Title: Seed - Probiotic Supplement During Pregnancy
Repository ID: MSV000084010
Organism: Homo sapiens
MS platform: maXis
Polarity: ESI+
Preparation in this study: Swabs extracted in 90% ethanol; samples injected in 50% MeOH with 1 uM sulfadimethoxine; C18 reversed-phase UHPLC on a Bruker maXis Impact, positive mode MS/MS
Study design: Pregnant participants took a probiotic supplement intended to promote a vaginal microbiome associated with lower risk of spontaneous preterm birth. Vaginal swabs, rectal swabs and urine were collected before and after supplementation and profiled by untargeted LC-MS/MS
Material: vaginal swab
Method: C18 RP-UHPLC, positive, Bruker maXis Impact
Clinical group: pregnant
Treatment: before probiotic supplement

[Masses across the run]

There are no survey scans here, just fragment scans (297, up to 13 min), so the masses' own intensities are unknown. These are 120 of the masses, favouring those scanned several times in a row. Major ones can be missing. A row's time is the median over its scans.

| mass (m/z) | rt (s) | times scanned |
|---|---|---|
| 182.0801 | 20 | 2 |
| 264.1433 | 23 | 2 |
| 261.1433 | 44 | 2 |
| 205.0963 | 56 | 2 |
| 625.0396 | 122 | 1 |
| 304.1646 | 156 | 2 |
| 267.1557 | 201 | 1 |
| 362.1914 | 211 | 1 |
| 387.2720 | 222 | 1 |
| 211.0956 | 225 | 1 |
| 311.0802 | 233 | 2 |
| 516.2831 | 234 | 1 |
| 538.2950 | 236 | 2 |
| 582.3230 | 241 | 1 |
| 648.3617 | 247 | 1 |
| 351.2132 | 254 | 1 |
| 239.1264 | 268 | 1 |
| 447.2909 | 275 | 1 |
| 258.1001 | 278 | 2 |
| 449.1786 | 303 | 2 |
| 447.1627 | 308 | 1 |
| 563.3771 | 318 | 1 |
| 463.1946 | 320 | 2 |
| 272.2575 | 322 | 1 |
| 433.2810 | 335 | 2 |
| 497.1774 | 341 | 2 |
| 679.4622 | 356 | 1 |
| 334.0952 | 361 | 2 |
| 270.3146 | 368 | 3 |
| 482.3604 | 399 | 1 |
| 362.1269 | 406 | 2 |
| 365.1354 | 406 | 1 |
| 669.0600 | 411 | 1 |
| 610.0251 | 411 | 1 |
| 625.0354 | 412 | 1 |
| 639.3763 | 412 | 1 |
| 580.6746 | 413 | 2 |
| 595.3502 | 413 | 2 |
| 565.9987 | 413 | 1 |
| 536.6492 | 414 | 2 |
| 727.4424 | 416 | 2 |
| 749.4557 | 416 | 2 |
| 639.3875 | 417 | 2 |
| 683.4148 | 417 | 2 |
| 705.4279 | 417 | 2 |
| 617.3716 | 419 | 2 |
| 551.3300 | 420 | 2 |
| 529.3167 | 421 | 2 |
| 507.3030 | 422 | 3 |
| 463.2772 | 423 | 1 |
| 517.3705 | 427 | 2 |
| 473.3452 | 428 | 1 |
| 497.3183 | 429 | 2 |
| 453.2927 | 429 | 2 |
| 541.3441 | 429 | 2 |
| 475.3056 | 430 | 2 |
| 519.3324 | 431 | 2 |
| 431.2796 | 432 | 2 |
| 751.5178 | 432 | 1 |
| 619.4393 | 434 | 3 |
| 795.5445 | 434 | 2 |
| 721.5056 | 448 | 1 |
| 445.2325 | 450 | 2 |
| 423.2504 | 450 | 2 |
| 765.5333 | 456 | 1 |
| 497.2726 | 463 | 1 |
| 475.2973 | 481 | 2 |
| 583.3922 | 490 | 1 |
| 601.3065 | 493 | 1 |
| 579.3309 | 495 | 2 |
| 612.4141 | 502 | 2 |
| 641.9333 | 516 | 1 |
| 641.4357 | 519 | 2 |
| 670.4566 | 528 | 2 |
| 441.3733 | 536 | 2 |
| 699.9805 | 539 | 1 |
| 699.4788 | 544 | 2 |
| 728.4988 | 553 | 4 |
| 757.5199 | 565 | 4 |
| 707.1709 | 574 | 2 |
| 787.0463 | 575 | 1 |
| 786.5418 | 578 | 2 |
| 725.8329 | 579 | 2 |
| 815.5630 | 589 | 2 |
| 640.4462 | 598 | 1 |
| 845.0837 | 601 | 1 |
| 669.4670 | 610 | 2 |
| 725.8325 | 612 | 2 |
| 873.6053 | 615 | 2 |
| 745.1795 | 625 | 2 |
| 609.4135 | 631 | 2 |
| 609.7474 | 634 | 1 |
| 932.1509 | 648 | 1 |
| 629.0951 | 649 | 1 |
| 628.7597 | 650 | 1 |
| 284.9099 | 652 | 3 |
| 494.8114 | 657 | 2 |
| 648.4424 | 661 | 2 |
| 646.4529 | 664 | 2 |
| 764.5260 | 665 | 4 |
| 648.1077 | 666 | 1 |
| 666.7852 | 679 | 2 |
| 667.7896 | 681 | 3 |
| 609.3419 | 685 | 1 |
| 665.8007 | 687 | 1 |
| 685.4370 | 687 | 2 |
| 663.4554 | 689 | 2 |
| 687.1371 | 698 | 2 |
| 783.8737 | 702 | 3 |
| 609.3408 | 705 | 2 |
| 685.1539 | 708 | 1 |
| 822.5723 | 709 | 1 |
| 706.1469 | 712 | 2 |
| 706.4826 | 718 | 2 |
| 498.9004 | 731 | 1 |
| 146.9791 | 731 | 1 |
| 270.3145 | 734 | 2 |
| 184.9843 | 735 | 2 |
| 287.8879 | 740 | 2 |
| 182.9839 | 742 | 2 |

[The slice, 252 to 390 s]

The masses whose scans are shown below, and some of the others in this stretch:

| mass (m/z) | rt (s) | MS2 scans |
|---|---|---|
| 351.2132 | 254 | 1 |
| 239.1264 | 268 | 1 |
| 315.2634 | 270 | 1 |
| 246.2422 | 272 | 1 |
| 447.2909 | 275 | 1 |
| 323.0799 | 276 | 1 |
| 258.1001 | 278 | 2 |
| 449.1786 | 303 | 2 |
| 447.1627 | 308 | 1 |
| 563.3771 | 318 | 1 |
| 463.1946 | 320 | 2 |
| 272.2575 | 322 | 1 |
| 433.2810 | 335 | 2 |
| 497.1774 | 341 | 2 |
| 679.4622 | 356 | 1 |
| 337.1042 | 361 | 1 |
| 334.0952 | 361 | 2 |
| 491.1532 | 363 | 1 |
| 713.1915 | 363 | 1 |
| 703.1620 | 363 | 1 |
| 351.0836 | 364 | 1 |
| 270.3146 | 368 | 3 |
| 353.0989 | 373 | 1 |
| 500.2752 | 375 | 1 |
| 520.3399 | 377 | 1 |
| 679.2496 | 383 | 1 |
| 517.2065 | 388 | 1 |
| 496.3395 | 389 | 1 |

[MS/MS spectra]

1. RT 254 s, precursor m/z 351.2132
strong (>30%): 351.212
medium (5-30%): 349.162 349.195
Tentative composition C18H32NaO5+.

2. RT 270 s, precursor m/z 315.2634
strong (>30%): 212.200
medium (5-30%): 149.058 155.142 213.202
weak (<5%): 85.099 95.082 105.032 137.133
[M+H]+ of C17H34N2O3; best candidate, uncertain: 2-[3-(decanoylamino)propyl-dimethylazaniumyl]acetate, CCCCCCCCCC(=O)NCCC[N+](C)(C)CC(=O)[O-]. Estimated probability 0.52.
Peak assignments:
  105.032 C7H5O+
  149.058 C9H9O2+
  155.142 C10H19O+
  212.200 C13H26NO+
Candidates for C17H34N2O3 [M+H]+, with the chance of each:
  2-[3-(decanoylamino)propyl-dimethylazaniumyl]acetate, CCCCCCCCCC(=O)NCCC[N+](C)(C)CC(=O)[O-], p=0.52
  not listed, p=0.48

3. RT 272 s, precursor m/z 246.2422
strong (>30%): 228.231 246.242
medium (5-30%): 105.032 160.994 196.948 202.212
Tentative composition C14H32NO2+. Estimated probability 0.75.
Peak assignments:
  228.231 C14H30NO+ (loss of H2O)
  246.242 C14H32NO2+ (precursor)

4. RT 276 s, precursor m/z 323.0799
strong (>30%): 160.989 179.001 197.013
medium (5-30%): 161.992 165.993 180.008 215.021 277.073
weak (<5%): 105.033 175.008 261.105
Reads as metal adduct ion. Estimated probability 0.71.

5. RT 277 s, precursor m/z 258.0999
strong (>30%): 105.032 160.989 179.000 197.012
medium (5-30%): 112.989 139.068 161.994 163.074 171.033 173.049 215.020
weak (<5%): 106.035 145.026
Reads as metal adduct ion. Estimated probability 0.55.

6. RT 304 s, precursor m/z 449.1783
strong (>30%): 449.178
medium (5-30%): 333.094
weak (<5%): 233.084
Tentative composition C21H30NaO9+. This scan alone may not settle the call. Estimated probability 0.69.
Peak assignments:
  333.094 C15H18NaO7+
  449.178 C21H30NaO9+ (precursor)

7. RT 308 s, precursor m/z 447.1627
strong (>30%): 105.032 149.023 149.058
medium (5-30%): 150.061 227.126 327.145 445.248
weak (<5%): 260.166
Tentative composition C23H27O9+. This scan alone may not settle the call. Estimated probability 0.85.
Peak assignments:
  105.032 C7H5O+
  149.023 C8H5O3+
  149.058 C9H9O2+
  227.126 C12H19O4+
Candidates for C23H26O9 [M+H]+, with the chance of each:
  O=C(OCCOCCOCCOCCOC(=O)c1ccccc1C(=O)O)c1ccccc1 (in silico), p=0.10
  O=C(OCCOCCOC(=O)c1ccccc1C(=O)OCCOCCO)c1ccccc1 (in silico), p=0.05
  not listed, p=0.85

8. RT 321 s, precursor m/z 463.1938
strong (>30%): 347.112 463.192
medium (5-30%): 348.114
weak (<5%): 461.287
Composition C22H32NaO9+; not identified further. This scan alone may not settle the call.

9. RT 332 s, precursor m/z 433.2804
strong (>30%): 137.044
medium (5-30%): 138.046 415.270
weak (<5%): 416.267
Tentative composition C23H37N4O4+. Estimated probability 0.61.
Peak assignments:
  137.044 C5H5N4O+
  415.270 C23H35N4O3+ (loss of H2O)

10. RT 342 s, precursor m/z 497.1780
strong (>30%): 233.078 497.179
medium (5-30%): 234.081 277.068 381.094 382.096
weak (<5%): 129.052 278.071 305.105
Likely formula C25H30O9 ([M+Na]+, ion C25H30NaO9+). Estimated probability 0.89.
Peak assignments:
  381.094 C19H18NaO7+
  497.179 C25H30NaO9+ (precursor)

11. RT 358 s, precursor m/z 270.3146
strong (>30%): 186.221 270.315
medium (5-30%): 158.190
Composition C18H40N+; not identified further. This scan alone may not settle the call. Estimated probability 0.95.
Peak assignments:
  158.190 C10H24N+
  186.221 C12H28N+ (loss of C6H12)
  270.315 C18H40N+ (precursor)

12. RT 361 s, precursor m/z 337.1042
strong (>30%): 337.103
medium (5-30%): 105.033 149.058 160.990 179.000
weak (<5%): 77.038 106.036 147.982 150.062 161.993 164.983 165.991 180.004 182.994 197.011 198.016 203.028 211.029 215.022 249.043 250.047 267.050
Likely Diethylene glycol dibenzoate, O=C(OCCOCCOC(=O)c1ccccc1)c1ccccc1 (C18H18O5, [M+Na]+). Estimated probability 0.85. Class: Benzene and substituted derivatives.
Peak assignments:
  77.038 C6H5+ phenyl
  105.033 C7H5O+ benzoyl
  149.058 C9H9O2+ (*CCOC(=O)c1ccccc1)
  337.103 C18H18NaO5+ (precursor)
Candidates for C18H18O5 [M+Na]+, with the chance of each:
  Diethylene glycol dibenzoate, O=C(OCCOCCOC(=O)c1ccccc1)c1ccccc1, p=0.85
  not listed, p=0.15

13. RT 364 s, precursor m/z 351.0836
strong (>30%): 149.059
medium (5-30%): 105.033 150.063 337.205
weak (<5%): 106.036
Likely formula C18H16O6 ([M+Na]+, ion C18H16NaO6+). This scan alone may not settle the call. Estimated probability 0.90.
Peak assignments:
  105.033 C7H5O+
  149.059 C9H9O2+

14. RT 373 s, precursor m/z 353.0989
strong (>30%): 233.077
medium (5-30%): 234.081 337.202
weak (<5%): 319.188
Likely formula C18H18O6 ([M+Na]+, ion C18H18NaO6+). Estimated probability 0.74.
Candidates for C18H18O6 [M+Na]+, with the chance of each:
  4-(2-hydroxybenzoyl)oxybutyl 2-hydroxybenzoate, O=C(OCCCCOC(=O)c1ccccc1O)c1ccccc1O (in silico), p=0.07
  3-(2-hydroxybenzoyl)oxybutyl 2-hydroxybenzoate, CC(CCOC(=O)c1ccccc1O)OC(=O)c1ccccc1O, p=0.05
  not listed, p=0.88

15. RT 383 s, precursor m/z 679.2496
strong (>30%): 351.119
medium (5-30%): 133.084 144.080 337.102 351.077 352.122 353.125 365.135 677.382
Tentative composition C38H40NaO10+. Estimated probability 0.60.

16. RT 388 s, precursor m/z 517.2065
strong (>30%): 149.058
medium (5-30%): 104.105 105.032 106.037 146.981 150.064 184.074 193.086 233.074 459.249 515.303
Tentative composition C27H33O10+. Estimated probability 0.86. Class: Benzene and substituted derivatives. This scan alone may not settle the call.
Peak assignments:
  105.032 C7H5O+
  149.058 C9H9O2+
  193.086 C11H13O3+
Candidates for C27H32O10 [M+H]+, with the chance of each:
  O=C(CCCC(=O)OCCOCCOC(=O)c1ccccc1)OCCOCCOC(=O)c1ccccc1 (in silico), p=0.12
  CC(C)(C(=O)OCCOCCOC(=O)c1ccccc1)C(=O)OCCOCCOC(=O)c1ccccc1 (in silico), p=0.03
  not listed, p=0.85

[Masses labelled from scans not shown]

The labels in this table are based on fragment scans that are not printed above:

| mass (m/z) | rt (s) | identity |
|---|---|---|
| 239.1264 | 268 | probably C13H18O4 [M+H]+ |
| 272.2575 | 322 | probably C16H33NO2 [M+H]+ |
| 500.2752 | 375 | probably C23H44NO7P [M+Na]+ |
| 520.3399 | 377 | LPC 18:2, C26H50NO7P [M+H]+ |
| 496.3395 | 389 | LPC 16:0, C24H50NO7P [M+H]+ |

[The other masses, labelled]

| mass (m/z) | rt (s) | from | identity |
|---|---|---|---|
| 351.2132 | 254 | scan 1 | tentatively C18H32NaO5+ |
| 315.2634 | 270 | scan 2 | tentatively 2-[3-(decanoylamino)propyl-dimethylazaniumyl]acetate, C17H34N2O3 [M+H]+, usually a lab contaminant |
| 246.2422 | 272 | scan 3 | tentatively C14H32NO2+ |
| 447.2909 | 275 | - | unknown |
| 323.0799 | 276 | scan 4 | probably a metal adduct ion |
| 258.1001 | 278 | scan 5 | probably a metal adduct ion |
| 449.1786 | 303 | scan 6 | tentatively C21H30NaO9+ |
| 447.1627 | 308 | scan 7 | tentatively C23H27O9+ |
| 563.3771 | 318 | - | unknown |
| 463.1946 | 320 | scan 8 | probably C22H32NaO9+ |
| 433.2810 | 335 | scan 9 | tentatively C23H37N4O4+ |
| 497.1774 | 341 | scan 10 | probably C25H30O9 [M+Na]+ |
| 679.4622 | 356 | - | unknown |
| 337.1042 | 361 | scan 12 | likely Diethylene glycol dibenzoate, C18H18O5 [M+Na]+, usually a lab contaminant |
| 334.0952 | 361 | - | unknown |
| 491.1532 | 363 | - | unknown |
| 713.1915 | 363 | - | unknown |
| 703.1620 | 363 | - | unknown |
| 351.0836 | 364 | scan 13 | probably C18H16O6 [M+Na]+ |
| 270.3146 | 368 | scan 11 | probably C18H40N+ |
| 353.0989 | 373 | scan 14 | probably C18H18O6 [M+Na]+ |
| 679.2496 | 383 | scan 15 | tentatively C38H40NaO10+ |
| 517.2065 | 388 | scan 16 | tentatively C27H33O10+ |